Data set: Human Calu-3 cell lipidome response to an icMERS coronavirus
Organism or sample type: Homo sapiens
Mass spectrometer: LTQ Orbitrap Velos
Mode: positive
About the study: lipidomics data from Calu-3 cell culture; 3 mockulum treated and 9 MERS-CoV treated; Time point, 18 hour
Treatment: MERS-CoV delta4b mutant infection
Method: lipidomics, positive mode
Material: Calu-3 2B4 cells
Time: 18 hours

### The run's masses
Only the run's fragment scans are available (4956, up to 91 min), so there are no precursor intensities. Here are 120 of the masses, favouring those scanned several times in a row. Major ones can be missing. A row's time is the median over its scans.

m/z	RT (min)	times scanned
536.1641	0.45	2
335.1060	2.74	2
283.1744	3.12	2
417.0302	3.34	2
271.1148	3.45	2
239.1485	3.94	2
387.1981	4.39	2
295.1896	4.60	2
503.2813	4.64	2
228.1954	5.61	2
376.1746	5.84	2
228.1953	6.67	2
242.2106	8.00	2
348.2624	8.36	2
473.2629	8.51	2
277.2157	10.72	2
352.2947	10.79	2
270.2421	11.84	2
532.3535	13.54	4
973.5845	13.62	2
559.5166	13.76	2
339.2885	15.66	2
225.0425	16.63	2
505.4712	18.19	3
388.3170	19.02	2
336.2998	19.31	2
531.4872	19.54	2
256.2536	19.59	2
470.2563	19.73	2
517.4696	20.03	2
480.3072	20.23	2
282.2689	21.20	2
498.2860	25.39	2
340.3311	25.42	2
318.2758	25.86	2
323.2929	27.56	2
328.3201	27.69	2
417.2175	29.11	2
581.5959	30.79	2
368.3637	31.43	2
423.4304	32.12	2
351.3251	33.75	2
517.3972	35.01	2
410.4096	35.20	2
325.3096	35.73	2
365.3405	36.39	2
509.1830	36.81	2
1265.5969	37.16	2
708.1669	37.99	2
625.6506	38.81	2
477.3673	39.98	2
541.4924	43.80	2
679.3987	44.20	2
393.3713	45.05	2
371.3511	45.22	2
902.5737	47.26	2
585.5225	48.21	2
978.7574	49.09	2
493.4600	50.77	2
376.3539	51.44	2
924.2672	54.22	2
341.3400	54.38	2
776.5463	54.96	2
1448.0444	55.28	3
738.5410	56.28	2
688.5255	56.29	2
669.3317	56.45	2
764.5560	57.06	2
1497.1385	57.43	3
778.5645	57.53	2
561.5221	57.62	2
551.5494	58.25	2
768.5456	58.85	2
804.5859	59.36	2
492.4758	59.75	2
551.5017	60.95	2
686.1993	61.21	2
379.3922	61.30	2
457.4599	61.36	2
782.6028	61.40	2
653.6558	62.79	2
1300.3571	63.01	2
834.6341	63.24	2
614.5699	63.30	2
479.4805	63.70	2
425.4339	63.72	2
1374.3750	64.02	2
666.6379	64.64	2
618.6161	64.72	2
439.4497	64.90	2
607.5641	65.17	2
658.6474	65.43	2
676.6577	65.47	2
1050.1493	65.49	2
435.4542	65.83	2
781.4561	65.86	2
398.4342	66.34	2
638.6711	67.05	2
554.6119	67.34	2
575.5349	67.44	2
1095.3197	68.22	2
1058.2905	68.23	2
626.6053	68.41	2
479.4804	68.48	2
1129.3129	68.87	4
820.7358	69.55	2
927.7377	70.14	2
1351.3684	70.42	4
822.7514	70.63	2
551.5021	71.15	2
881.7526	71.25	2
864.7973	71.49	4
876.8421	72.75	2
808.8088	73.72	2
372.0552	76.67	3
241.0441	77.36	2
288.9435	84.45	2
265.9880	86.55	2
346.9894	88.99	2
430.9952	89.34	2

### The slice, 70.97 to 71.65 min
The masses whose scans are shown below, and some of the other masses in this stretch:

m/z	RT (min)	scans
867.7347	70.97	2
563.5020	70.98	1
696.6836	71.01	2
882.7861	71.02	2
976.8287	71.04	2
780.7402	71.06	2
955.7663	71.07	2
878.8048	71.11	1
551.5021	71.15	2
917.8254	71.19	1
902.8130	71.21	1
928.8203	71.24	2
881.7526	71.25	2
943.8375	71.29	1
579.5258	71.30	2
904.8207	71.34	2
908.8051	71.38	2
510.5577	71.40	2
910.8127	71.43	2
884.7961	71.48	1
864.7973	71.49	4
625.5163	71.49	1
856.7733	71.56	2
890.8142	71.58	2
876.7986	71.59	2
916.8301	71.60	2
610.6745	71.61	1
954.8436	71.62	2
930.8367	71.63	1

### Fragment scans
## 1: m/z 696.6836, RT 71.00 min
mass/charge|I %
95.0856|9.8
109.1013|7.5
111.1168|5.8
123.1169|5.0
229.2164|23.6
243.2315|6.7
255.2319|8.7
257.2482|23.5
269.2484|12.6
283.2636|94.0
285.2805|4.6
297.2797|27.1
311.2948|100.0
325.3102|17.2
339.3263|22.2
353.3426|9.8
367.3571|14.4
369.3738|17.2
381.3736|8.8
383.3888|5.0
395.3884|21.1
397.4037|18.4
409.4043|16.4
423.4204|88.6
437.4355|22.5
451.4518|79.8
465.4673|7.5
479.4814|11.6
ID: Likely formula C44H86O4 ([M+NH4]+, ion C44H90NO4+). Estimated probability 0.96.
Assigned peaks:
  m/z 95.0856 C7H11+
  m/z 109.1013 C8H13+
  m/z 111.1168 C8H15+
  m/z 123.1169 C9H15+
  m/z 229.2164 C14H29O2+
  m/z 243.2315 C15H31O2+
  m/z 255.2319 C16H31O2+
  m/z 257.2482 C16H33O2+
  m/z 269.2484 C17H33O2+
  m/z 283.2636 C18H35O2+
  m/z 297.2797 C19H37O2+
  m/z 311.2948 C20H39O2+
  m/z 325.3102 C21H41O2+
  m/z 339.3263 C22H43O2+
  m/z 353.3426 C23H45O2+
  m/z 367.3571 C24H47O2+
  m/z 369.3738 C24H49O2+
  m/z 381.3736 C25H49O2+
  m/z 383.3888 C25H51O2+
  m/z 395.3884 C26H51O2+
  m/z 397.4037 C26H53O2+
  m/z 409.4043 C27H53O2+
  m/z 423.4204 C28H55O2+
  m/z 437.4355 C29H57O2+
  m/z 451.4518 C30H59O2+
  m/z 465.4673 C31H61O2+
  m/z 479.4814 C32H63O2+

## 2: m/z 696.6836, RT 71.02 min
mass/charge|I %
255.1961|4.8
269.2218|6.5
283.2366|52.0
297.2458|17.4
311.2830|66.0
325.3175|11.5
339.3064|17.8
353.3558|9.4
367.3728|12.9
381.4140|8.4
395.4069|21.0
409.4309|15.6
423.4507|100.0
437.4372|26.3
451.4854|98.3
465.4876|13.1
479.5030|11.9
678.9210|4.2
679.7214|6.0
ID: Best ion formula, uncertain: C44H90NO4+.

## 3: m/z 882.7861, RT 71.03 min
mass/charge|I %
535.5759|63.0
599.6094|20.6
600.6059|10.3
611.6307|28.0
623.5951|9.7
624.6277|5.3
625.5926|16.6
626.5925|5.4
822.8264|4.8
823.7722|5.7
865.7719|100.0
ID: Best ion formula, uncertain: C57H104NO5+. This scan alone may not settle the call.

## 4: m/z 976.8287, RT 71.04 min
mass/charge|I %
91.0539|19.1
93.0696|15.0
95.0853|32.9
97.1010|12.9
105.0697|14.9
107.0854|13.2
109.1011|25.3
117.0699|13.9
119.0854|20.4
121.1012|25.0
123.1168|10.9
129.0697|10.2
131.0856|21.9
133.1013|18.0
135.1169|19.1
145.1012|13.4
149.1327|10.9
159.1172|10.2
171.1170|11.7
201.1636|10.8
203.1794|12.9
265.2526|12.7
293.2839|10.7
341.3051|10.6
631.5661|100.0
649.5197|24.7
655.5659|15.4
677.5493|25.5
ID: triacylglycerol; TG 60:8; C63H106O6; [M+NH4]+.
Assigned peaks:
  m/z 91.0539 C7H7+
  m/z 93.0696 C7H9+
  m/z 95.0853 C7H11+
  m/z 97.1010 C7H13+
  m/z 105.0697 C8H9+
  m/z 107.0854 C8H11+
  m/z 109.1011 C8H13+
  m/z 117.0699 C9H9+
  m/z 119.0854 C9H11+
  m/z 121.1012 C9H13+
  m/z 123.1168 C9H15+
  m/z 129.0697 C10H9+
  m/z 131.0856 C10H11+
  m/z 133.1013 C10H13+
  m/z 135.1169 C10H15+
  m/z 145.1012 C11H13+
  m/z 149.1327 C11H17+
  m/z 159.1172 C12H15+
  m/z 171.1170 C13H15+
  m/z 201.1636 C15H21+
  m/z 203.1794 C15H23+
  m/z 265.2526 C18H33O+
  m/z 293.2839 C20H37O+
  m/z 341.3051 C21H41O3+
  m/z 631.5661 C41H75O4+
  m/z 649.5197 C43H69O4+
  m/z 655.5659 C43H75O4+
  m/z 677.5493 C45H73O4+

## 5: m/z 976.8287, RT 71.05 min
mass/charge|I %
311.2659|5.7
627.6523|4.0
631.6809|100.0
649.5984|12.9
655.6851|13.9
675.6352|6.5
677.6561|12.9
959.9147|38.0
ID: Best ion formula, uncertain: C63H110NO6+.

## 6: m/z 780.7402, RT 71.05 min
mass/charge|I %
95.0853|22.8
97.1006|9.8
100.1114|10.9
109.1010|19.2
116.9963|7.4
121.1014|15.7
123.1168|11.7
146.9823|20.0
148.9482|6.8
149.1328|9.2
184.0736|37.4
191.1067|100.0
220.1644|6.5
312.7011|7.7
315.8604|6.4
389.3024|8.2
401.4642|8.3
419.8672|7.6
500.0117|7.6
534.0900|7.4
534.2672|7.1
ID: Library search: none. No formula scored well. Small ions: 149.1328 C11H17+, 123.1168 C9H15+, 121.1014 C9H13+, 109.1010 C8H13+, 97.1006 C7H13+, 95.0853 C7H11+.

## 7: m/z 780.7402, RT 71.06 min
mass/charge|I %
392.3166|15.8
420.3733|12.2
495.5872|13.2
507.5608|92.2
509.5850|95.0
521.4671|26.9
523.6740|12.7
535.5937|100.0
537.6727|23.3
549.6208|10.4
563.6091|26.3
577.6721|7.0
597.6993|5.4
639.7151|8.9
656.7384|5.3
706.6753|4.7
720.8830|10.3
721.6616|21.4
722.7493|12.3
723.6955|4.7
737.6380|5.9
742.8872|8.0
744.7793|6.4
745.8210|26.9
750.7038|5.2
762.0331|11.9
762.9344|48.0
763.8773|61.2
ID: Best ion formula, uncertain: C49H98NO5+. This scan alone may not settle the call.

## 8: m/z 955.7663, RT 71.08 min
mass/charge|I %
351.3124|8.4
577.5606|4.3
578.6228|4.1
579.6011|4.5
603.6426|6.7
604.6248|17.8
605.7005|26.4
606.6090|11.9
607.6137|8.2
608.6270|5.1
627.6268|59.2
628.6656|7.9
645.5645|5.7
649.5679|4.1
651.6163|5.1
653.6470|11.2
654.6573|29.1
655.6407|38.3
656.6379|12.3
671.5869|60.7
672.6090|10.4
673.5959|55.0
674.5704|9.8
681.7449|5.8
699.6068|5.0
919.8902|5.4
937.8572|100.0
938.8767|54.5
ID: Composition C61H104NaO6+; not identified further. This scan alone may not settle the call.

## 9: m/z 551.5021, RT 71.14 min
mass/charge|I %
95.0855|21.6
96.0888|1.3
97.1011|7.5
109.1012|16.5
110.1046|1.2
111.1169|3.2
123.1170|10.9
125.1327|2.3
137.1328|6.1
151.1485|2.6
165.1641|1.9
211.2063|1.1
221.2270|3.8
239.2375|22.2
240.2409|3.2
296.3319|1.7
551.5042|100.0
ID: Composition C35H67O4+; not identified further. Estimated probability 1.00.
Assigned peaks:
  m/z 95.0855 C7H11+
  m/z 97.1011 C7H13+
  m/z 109.1012 C8H13+
  m/z 111.1169 C8H15+
  m/z 123.1170 C9H15+
  m/z 125.1327 C9H17+
  m/z 137.1328 C10H17+
  m/z 151.1485 C11H19+
  m/z 165.1641 C12H21+
  m/z 211.2063 C14H27O+
  m/z 221.2270 C16H29+
  m/z 239.2375 C16H31O+
  m/z 551.5042 C35H67O4+ (precursor)

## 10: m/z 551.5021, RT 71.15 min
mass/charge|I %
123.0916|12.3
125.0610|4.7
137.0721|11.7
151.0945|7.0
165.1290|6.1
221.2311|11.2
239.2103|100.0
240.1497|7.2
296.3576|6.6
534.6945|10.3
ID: Composition C35H67O4+; not identified further. This scan alone may not settle the call. Much of the strong signal is not assigned to this ion.

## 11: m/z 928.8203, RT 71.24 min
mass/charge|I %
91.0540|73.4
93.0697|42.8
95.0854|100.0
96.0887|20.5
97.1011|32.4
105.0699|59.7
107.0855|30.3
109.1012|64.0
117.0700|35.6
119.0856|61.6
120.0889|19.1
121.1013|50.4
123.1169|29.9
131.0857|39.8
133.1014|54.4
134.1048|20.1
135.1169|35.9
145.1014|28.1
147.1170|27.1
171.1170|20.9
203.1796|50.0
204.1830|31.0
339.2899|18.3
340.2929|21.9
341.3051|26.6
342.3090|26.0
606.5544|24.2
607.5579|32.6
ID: Best ion formula, uncertain: C59H108NO6+.

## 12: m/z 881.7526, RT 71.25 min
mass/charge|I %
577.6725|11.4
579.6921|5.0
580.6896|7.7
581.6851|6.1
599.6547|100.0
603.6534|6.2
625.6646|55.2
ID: Composition C55H102NaO6+; not identified further. This scan alone may not settle the call.

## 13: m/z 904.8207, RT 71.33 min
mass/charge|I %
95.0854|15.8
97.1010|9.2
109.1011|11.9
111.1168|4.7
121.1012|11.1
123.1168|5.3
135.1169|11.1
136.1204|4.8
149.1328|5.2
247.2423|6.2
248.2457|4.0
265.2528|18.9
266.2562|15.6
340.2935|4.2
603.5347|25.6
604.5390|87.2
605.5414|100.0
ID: Best ion formula, uncertain: C57H108NO6+. What was isolated is the M+2 isotope of that ion.

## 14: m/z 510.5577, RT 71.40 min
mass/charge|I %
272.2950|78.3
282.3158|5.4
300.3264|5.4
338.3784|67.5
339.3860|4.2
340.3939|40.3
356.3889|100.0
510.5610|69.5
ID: Likely formula C34H72NO ([M]+, ion C34H72NO+). Estimated probability 0.77.
Structure candidates for C34H72NO [M]+, most likely first:
  CCCCCCCCCCCCCCCCC[N+](CCO)(CCCC)CCCCCCCCCCC (in silico), p=0.14
  other, p=0.86
Assigned peaks:
  m/z 272.2950 C17H38NO+
  m/z 282.3158 C19H40N+
  m/z 300.3264 C19H42NO+
  m/z 338.3784 C23H48N+ (C11H24O lost)
  m/z 340.3939 C23H50N+ (C11H22O lost)
  m/z 356.3889 C23H50NO+ (C11H22 lost)
  m/z 510.5610 C34H72NO+ (precursor)

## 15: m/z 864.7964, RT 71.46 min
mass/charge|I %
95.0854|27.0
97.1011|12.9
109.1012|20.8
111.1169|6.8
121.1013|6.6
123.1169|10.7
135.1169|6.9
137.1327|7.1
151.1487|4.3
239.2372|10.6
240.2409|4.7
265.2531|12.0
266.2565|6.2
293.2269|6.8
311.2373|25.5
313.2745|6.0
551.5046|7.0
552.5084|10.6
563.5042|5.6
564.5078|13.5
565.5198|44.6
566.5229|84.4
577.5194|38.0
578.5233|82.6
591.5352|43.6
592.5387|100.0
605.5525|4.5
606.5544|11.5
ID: triacylglycerol; TG 51:1; C54H102O6; [M+NH4]+.
Assigned peaks:
  m/z 95.0854 C7H11+
  m/z 97.1011 C7H13+
  m/z 109.1012 C8H13+
  m/z 111.1169 C8H15+
  m/z 121.1013 C9H13+
  m/z 123.1169 C9H15+
  m/z 135.1169 C10H15+
  m/z 137.1327 C10H17+
  m/z 151.1487 C11H19+
  m/z 239.2372 C16H31O+
  m/z 265.2531 C18H33O+
  m/z 293.2269 C22H29+
  m/z 311.2373 C22H31O+
  m/z 313.2745 C19H37O3+
  m/z 551.5046 C35H67O4+
  m/z 563.5042 C36H67O4+
  m/z 565.5198 C36H69O4+
  m/z 577.5194 C37H69O4+
  m/z 591.5352 C38H71O4+
  m/z 605.5525 C39H73O4+

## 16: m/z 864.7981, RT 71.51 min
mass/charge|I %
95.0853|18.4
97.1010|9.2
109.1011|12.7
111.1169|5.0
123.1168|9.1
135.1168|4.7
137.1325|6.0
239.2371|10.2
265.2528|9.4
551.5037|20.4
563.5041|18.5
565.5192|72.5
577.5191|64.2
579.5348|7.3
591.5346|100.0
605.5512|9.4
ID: Lipid: TG 51:1 (C54H102O6, [M+NH4]+).
Assigned peaks:
  m/z 95.0853 C7H11+
  m/z 97.1010 C7H13+
  m/z 109.1011 C8H13+
  m/z 111.1169 C8H15+
  m/z 123.1168 C9H15+
  m/z 135.1168 C10H15+
  m/z 137.1325 C10H17+
  m/z 239.2371 C16H31O+
  m/z 265.2528 C18H33O+
  m/z 551.5037 C35H67O4+
  m/z 563.5041 C36H67O4+
  m/z 565.5192 C36H69O4+
  m/z 577.5191 C37H69O4+
  m/z 579.5348 C37H71O4+
  m/z 591.5346 C38H71O4+
  m/z 605.5512 C39H73O4+

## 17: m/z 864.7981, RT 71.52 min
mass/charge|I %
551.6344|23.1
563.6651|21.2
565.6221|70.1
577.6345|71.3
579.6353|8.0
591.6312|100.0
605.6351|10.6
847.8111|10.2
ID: Best ion formula, uncertain: C54H106NO6+. This scan alone may not settle the call.

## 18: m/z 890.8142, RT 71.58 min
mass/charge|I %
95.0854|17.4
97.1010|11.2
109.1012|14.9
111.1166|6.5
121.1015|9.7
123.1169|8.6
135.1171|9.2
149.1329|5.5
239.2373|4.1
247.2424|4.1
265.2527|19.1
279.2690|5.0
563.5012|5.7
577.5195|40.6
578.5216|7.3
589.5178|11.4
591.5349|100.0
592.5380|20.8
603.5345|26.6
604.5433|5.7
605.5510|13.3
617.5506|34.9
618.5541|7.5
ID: Lipid: TG 53:2 (C56H104O6, [M+NH4]+).
Assigned peaks:
  m/z 95.0854 C7H11+
  m/z 97.1010 C7H13+
  m/z 109.1012 C8H13+
  m/z 111.1166 C8H15+
  m/z 121.1015 C9H13+
  m/z 123.1169 C9H15+
  m/z 135.1171 C10H15+
  m/z 149.1329 C11H17+
  m/z 239.2373 C16H31O+
  m/z 247.2424 C18H31+
  m/z 265.2527 C18H33O+
  m/z 279.2690 C19H35O+
  m/z 563.5012 C36H67O4+
  m/z 577.5195 C37H69O4+
  m/z 589.5178 C38H69O4+
  m/z 591.5349 C38H71O4+
  m/z 603.5345 C39H71O4+
  m/z 605.5510 C39H73O4+
  m/z 617.5506 C40H73O4+

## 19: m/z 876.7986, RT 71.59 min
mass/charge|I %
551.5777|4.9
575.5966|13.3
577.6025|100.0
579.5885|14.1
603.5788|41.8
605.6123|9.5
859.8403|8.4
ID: Composition C55H106NO6+; not identified further. This scan alone may not settle the call.

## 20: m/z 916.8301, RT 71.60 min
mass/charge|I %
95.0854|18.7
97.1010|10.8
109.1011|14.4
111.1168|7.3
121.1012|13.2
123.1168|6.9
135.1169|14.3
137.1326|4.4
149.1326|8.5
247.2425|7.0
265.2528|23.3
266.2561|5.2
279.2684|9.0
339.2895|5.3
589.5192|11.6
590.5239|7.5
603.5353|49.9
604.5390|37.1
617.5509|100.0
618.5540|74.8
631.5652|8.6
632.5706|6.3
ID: triacylglycerol; TG 55:3; C58H106O6; [M+NH4]+. Sum composition; the individual chains are not resolved.
Assigned peaks:
  m/z 95.0854 C7H11+
  m/z 97.1010 C7H13+
  m/z 109.1011 C8H13+
  m/z 111.1168 C8H15+
  m/z 121.1012 C9H13+
  m/z 123.1168 C9H15+
  m/z 135.1169 C10H15+
  m/z 137.1326 C10H17+
  m/z 149.1326 C11H17+
  m/z 247.2425 C18H31+
  m/z 265.2528 C18H33O+
  m/z 279.2684 C19H35O+
  m/z 339.2895 C21H39O3+
  m/z 589.5192 C38H69O4+
  m/z 603.5353 C39H71O4+
  m/z 617.5509 C40H73O4+
  m/z 631.5652 C41H75O4+

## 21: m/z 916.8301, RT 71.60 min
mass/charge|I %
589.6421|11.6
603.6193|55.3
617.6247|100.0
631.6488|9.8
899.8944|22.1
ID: Best ion formula, uncertain: C58H110NO6+.
Assigned peaks:
  m/z 617.6247 C42H81O2+

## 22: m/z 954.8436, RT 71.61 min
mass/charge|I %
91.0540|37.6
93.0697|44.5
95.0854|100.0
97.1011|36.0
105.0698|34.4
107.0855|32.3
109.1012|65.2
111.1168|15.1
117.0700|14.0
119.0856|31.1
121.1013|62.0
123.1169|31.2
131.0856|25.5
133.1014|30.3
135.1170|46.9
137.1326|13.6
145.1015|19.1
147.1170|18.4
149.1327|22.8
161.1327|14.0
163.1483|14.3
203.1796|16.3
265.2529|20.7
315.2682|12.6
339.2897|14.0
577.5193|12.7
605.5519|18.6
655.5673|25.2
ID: [M+NH4]+ of TG 58:5, C61H108O6 (rule-based lipid annotation).
Assigned peaks:
  m/z 91.0540 C7H7+
  m/z 93.0697 C7H9+
  m/z 95.0854 C7H11+
  m/z 97.1011 C7H13+
  m/z 105.0698 C8H9+
  m/z 107.0855 C8H11+
  m/z 109.1012 C8H13+
  m/z 111.1168 C8H15+
  m/z 117.0700 C9H9+
  m/z 119.0856 C9H11+
  m/z 121.1013 C9H13+
  m/z 123.1169 C9H15+
  m/z 131.0856 C10H11+
  m/z 133.1014 C10H13+
  m/z 135.1170 C10H15+
  m/z 137.1326 C10H17+
  m/z 145.1015 C11H13+
  m/z 147.1170 C11H15+
  m/z 149.1327 C11H17+
  m/z 161.1327 C12H17+
  m/z 163.1483 C12H19+
  m/z 203.1796 C15H23+
  m/z 265.2529 C18H33O+
  m/z 315.2682 C22H35O+
  m/z 339.2897 C21H39O3+
  m/z 577.5193 C37H69O4+
  m/z 605.5519 C39H73O4+
  m/z 655.5673 C43H75O4+

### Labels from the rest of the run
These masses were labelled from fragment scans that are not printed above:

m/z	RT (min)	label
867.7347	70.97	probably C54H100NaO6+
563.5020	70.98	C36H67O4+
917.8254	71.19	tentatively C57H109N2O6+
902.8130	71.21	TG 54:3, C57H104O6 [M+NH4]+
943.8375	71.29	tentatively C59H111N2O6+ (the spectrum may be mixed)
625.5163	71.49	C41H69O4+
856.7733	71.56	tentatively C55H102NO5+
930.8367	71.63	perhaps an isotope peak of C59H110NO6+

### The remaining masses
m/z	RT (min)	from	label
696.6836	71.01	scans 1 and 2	probably C44H86O4 [M+NH4]+
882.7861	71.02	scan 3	tentatively C57H104NO5+
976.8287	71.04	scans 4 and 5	TG 60:8, C63H106O6 [M+NH4]+
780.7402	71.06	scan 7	tentatively C49H98NO5+
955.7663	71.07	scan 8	probably C61H104NaO6+
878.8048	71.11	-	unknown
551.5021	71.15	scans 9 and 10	C35H67O4+
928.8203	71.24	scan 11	perhaps an isotope peak of C59H108NO6+
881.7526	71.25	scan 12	probably C55H102NaO6+
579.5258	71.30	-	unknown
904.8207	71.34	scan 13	perhaps an isotope peak of C57H108NO6+
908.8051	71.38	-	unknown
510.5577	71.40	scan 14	probably C34H72NO [M]+
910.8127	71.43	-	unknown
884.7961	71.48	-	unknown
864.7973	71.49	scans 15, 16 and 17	TG 51:1, C54H102O6 [M+NH4]+
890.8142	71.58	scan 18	TG 53:2, C56H104O6 [M+NH4]+
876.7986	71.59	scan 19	probably C55H106NO6+
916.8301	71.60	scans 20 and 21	TG 55:3, C58H106O6 [M+NH4]+
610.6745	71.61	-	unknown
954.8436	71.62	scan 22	TG 58:5, C61H108O6 [M+NH4]+